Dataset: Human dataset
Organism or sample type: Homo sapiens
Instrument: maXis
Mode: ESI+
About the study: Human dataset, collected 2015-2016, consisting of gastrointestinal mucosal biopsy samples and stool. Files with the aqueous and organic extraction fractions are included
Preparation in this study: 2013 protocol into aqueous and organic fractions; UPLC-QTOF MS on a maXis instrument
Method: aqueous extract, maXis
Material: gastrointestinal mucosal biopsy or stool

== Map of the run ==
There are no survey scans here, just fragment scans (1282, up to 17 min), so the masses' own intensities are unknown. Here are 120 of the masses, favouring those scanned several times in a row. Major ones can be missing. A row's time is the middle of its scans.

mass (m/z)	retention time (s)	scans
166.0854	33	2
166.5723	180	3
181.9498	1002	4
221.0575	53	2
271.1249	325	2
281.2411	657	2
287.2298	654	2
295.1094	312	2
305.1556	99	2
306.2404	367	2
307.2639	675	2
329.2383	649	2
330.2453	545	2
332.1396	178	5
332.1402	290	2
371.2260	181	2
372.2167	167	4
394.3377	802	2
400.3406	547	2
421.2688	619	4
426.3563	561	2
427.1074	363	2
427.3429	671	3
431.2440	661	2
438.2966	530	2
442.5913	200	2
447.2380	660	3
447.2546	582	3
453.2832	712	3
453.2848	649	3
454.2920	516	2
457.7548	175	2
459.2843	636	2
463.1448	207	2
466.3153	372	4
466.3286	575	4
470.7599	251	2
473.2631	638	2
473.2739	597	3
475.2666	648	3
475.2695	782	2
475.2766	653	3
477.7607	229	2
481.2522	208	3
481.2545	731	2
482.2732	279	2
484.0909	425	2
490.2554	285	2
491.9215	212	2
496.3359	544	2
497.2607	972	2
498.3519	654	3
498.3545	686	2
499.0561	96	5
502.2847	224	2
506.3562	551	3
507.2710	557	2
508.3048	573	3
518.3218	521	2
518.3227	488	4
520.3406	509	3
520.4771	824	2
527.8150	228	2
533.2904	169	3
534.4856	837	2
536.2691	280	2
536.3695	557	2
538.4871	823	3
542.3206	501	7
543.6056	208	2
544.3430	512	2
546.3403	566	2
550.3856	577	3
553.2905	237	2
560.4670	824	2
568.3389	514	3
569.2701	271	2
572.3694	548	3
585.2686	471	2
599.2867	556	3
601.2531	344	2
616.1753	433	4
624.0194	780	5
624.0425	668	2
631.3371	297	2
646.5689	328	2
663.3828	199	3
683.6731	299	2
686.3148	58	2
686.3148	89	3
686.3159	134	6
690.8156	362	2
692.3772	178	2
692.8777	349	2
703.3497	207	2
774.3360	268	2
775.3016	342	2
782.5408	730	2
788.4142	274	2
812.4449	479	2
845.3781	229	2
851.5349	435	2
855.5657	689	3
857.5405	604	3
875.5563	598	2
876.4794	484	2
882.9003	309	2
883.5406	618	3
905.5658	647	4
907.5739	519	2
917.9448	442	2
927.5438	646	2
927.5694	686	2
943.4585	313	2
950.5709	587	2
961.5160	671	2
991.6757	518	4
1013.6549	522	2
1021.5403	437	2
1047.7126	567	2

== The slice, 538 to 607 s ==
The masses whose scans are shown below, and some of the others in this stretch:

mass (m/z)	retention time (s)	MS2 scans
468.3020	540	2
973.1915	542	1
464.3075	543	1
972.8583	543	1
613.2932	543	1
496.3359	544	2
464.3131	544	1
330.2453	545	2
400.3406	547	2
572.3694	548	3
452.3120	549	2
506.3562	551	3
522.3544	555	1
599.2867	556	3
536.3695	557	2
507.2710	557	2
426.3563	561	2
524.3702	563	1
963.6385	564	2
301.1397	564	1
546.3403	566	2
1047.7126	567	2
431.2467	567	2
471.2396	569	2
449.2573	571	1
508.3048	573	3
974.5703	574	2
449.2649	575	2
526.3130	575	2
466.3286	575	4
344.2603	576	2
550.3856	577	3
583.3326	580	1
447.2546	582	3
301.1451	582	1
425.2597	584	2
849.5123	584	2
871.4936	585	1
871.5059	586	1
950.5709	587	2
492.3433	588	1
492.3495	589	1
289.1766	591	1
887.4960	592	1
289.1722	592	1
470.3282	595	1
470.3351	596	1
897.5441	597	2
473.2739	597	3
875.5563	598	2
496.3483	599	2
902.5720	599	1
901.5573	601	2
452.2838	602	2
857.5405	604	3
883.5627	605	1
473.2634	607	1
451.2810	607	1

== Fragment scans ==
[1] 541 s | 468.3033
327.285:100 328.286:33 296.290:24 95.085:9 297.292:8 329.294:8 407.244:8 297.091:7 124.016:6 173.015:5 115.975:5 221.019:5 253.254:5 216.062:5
Mass differences fit C2H8NO4P to 327.285. Low-mass fragments fit 95.085 C7H11+.

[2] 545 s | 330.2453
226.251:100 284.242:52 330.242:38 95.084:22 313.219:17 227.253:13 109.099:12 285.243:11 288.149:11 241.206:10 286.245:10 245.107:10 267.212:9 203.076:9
Best ion formula, uncertain: C18H36NO2S+.
Peak formulas, by exact mass:
95.084 C7H11+
226.251 C15H32N+ (C3H4O2S lost)
267.212 C17H31S+ (CH5NO2 lost)
313.219 C18H33O2S+ (NH3 lost)
330.242 precursor

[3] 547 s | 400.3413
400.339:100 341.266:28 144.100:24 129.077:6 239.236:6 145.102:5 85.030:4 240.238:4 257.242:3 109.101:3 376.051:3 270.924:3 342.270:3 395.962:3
Ion formula C23H46NO4+; adduct and structure open.

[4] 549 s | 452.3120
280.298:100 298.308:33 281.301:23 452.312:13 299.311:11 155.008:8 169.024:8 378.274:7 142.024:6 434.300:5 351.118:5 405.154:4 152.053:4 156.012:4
Tentatively the lipid LPE O-17:1 (C22H46NO6P, [M+H]+).
Peak formulas, by exact mass:
155.008 C3H8O5P+
169.024 C4H10O5P+
280.298 C19H38N+ (C3H9O6P lost)
298.308 C19H40NO+ (C3H7O5P lost)
378.274 C19H41NO4P+ (C3H6O2 lost)
434.300 C22H45NO5P+ (H2O lost)
452.312 precursor

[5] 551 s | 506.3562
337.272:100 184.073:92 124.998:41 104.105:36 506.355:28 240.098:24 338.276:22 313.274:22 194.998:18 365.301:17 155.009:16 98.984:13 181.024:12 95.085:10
Tentatively the lipid LPC O-18:2 (C26H52NO6P, [M+H]+). A better scan would help confirm this.
Peak formulas, by exact mass:
95.085 C7H11+
98.984 H4O4P+
155.009 C3H8O5P+
181.024 C5H10O5P+
184.073 C5H15NO4P+
240.098 C8H19NO5P+
313.274 C19H37O3+ (C7H16NO3P lost)
337.272 C21H37O3+
365.301 C23H41O3+
506.355 precursor

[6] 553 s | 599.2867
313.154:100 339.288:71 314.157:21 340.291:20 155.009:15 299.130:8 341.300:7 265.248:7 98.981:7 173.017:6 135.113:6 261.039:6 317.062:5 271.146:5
C34H39N4O6+; most likely C34H38N4O6 as [M+H]+. No structure assigned. Class: Tetrapyrroles and derivatives. A better scan would help confirm this.
Peak formulas, by exact mass:
155.009 C5H3N2O4+
271.146 C21H19+
313.154 C18H21N2O3+
Chance of each structure for C34H38N4O6 [M+H]+:
C=CC1=C(C)C(=Cc2[nH]c(Cc3[nH]c(C=C4NC(=O)C(C)=C4C=C)c(C)c3CCC(=O)O)c(CCC(=O)OC)c2C)NC1=O: 17%
C=CC1=C(C)C(=Cc2[nH]c(Cc3[nH]c(C=C4NC(=O)C(C)=C4C=C)c(C)c3CCC(=O)OC)c(CCC(=O)O)c2C)NC1=O: 6%
C=CC1=C(C)C(=O)NC1=Cc1[nH]c(Cc2[nH]c(C=C3NC(=O)C(C)=C3C=C)c(C)c2CCC(=O)OC)c(CCC(=O)O)c1C: 5%
COc1cc(-c2ccc(N(C)CCN(C)c3ccc(-c4cc(OC)c(C(C)=O)c(OC)c4)nc3)cn2)cc(OC)c1C(C)=O: 5%
C=CC1=C(C)C(=Cc2[nH]c(Cc3[nH]c(C=C4NC(=O)C(C=C)=C4C)c(C)c3CCC(=O)OC)c(CCC(=O)O)c2C)NC1=O: 4%
other: 63%

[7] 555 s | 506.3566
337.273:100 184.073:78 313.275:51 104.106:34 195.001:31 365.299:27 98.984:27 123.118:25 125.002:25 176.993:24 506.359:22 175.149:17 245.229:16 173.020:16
Best ion formula, uncertain: C26H53NO6P+. A better scan would help confirm this.

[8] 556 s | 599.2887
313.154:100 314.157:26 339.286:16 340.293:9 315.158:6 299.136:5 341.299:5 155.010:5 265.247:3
C34H39N4O6+; most likely C34H38N4O6 as [M+H]+. No structure assigned. Class: Tetrapyrroles and derivatives. A better scan would help confirm this.
Peak formulas, by exact mass:
299.136 C17H19N2O3+
313.154 C18H21N2O3+
Chance of each structure for C34H38N4O6 [M+H]+:
C=CC1=C(C)C(=Cc2[nH]c(Cc3[nH]c(C=C4NC(=O)C(C)=C4C=C)c(C)c3CCC(=O)O)c(CCC(=O)OC)c2C)NC1=O: 17%
C=CC1=C(C)C(=Cc2[nH]c(Cc3[nH]c(C=C4NC(=O)C(C)=C4C=C)c(C)c3CCC(=O)OC)c(CCC(=O)O)c2C)NC1=O: 6%
C=CC1=C(C)C(=O)NC1=Cc1[nH]c(Cc2[nH]c(C=C3NC(=O)C(C)=C3C=C)c(C)c2CCC(=O)OC)c(CCC(=O)O)c1C: 5%
COc1cc(-c2ccc(N(C)CCN(C)c3ccc(-c4cc(OC)c(C(C)=O)c(OC)c4)nc3)cn2)cc(OC)c1C(C)=O: 5%
C=CC1=C(C)C(=Cc2[nH]c(Cc3[nH]c(C=C4NC(=O)C(C=C)=C4C)c(C)c3CCC(=O)OC)c(CCC(=O)O)c2C)NC1=O: 4%
other: 63%

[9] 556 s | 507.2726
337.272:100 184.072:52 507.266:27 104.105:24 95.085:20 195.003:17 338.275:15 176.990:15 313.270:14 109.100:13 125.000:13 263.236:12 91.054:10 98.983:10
Low-mass fragments fit 104.105 C5H14NO+, 95.085 C7H11+, 91.054 C7H7+. Often a marker: 104.105 (choline); isomers are possible.

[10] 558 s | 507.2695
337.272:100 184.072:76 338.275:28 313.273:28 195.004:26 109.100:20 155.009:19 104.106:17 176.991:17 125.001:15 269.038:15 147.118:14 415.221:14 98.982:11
Low-mass fragments fit 109.100 C8H13+, 104.106 C5H14NO+. Often a marker: 104.106 (choline); isomers are possible.

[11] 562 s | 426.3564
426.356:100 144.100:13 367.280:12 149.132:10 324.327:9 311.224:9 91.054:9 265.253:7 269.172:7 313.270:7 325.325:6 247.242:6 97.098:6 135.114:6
Best ion formula, uncertain: C25H48NO4+.

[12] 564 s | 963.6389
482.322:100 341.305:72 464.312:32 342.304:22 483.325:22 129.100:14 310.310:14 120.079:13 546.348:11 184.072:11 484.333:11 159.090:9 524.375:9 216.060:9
Ion formula C46H97N2O14P2+; adduct and structure open. A better scan would help confirm this.
Peak formulas, by exact mass:
184.072 C5H15NO4P+
310.310 C20H40NO+

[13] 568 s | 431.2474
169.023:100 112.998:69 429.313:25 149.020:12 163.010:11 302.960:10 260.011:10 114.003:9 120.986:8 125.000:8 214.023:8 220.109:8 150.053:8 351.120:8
Low-mass fragments fit 169.023 C6H5N2O4+.

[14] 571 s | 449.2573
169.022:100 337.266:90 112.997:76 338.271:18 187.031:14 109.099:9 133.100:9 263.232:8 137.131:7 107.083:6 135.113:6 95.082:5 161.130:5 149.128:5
Low-mass fragments fit 169.022 C6H5N2O4+, 137.131 C10H17+, 133.100 C10H13+.

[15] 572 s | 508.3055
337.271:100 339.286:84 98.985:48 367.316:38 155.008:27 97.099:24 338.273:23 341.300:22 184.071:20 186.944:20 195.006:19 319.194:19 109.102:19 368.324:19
Best ion formula, uncertain: C24H47NO8P+. Another ion of the same compound would help confirm this.

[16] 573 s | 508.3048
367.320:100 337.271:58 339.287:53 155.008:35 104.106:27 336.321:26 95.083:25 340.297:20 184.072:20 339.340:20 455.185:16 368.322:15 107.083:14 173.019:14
Best ion formula, uncertain: C24H47NO8P+. Another ion of the same compound would help confirm this.
Peak formulas, by exact mass:
104.106 C5H14NO+
173.019 C3H10O6P+
184.072 C5H15NO4P+
337.271 C21H37O3+ (C3H10NO5P lost)
339.287 C21H39O3+ (C3H8NO5P lost)
367.320 C23H43O3+ (CH4NO5P lost)

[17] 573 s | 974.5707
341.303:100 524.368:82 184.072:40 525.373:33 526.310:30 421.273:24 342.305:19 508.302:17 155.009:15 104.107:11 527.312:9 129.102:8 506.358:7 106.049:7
Low-mass fragments fit 106.049 C3H8NO3+, 104.107 C5H14NO+.

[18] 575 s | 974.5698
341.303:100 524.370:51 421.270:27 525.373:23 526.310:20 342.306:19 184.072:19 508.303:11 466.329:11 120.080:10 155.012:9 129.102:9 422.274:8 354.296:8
Not annotated.

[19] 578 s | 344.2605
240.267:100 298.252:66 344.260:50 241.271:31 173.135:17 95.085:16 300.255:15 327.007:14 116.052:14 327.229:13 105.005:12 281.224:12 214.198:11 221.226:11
Low-mass fragments fit 95.085 C7H11+.

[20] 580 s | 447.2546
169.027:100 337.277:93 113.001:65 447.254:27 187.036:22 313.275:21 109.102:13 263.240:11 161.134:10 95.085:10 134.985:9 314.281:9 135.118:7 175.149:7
Low-mass fragments fit 95.085 C7H11+.

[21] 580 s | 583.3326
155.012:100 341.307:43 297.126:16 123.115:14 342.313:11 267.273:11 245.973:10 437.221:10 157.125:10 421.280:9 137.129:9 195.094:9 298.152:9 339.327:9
No confident match or formula.

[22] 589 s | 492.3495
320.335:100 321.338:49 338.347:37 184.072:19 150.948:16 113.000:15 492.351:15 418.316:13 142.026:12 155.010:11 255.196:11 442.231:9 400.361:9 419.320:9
Unknown.

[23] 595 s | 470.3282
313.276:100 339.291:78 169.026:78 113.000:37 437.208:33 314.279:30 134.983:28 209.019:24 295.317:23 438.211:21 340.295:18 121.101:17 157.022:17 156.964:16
Low-mass fragments fit 121.101 C9H13+.

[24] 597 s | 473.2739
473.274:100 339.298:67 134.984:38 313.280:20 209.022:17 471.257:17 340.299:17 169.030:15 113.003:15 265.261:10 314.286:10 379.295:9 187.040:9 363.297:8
Unassigned.

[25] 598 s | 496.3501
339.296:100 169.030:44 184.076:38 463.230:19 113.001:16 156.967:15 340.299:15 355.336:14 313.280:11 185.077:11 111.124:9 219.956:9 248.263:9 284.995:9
Unassigned.

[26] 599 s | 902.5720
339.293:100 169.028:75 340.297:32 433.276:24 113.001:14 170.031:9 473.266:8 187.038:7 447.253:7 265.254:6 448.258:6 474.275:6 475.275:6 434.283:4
Best ion formula, uncertain: C47H85NO13P+.

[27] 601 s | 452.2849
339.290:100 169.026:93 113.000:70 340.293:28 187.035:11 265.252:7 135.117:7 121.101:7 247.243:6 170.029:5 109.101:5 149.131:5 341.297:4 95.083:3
Low-mass fragments fit 135.117 C10H15+, 121.101 C9H13+, 109.101 C8H13+.

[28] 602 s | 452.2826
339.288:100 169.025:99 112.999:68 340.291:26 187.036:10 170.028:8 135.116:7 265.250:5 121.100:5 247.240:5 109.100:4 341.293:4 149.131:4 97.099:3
Best ion formula, uncertain: C22H44O7P+. The selected precursor is its M+1 isotope peak.

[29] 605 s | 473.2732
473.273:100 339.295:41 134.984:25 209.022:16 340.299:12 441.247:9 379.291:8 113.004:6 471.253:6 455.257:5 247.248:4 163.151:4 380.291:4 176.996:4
Mass differences fit CH4O to 441.247.

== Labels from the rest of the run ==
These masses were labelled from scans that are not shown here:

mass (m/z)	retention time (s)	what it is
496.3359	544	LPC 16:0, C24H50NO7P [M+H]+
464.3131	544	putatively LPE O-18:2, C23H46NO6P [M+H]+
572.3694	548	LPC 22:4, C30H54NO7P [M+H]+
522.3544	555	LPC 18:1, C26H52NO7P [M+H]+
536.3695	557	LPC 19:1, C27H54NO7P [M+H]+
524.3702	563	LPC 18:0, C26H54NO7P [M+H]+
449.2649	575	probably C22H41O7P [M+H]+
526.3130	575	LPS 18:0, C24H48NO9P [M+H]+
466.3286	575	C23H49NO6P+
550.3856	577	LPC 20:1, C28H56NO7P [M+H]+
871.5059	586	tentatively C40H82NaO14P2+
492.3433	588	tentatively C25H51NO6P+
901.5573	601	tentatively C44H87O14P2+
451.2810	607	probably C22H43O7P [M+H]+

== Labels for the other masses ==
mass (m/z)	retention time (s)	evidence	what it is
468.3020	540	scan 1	unknown
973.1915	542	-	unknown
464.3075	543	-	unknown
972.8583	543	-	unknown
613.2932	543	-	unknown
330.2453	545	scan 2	tentatively C18H36NO2S+
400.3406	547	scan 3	probably C23H46NO4+
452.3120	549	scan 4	tentatively LPE O-17:1, C22H46NO6P [M+H]+
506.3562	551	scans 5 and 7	tentatively LPC O-18:2, C26H52NO6P [M+H]+
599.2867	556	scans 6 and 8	probably C34H38N4O6 [M+H]+
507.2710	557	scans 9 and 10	unknown
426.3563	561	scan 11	tentatively C25H48NO4+
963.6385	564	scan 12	probably C46H97N2O14P2+
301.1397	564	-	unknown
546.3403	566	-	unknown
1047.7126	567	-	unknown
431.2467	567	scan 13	unknown
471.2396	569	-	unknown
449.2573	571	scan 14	unknown
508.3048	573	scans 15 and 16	tentatively C24H47NO8P+
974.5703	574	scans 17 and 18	unknown
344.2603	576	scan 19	unknown
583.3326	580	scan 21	unknown
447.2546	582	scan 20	unknown
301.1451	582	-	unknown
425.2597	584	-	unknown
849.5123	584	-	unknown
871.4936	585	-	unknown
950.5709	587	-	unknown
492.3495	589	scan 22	unknown
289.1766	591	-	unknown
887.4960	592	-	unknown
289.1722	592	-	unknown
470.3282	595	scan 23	unknown
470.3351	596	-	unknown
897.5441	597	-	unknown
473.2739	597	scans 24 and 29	unknown
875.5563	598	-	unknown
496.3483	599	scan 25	unknown
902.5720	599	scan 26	tentatively C47H85NO13P+
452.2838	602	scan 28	perhaps an isotope peak of C22H44O7P+
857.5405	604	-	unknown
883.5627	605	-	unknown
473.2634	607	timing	probably [M+Na]+ of the molecule that gives 451.2810 (C22H43O7P)

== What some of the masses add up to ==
- At 607 s, 2 masses probably come from one molecule, C22H43O7P: 451.2810 [M+H]+ and 473.2634 [M+Na]+.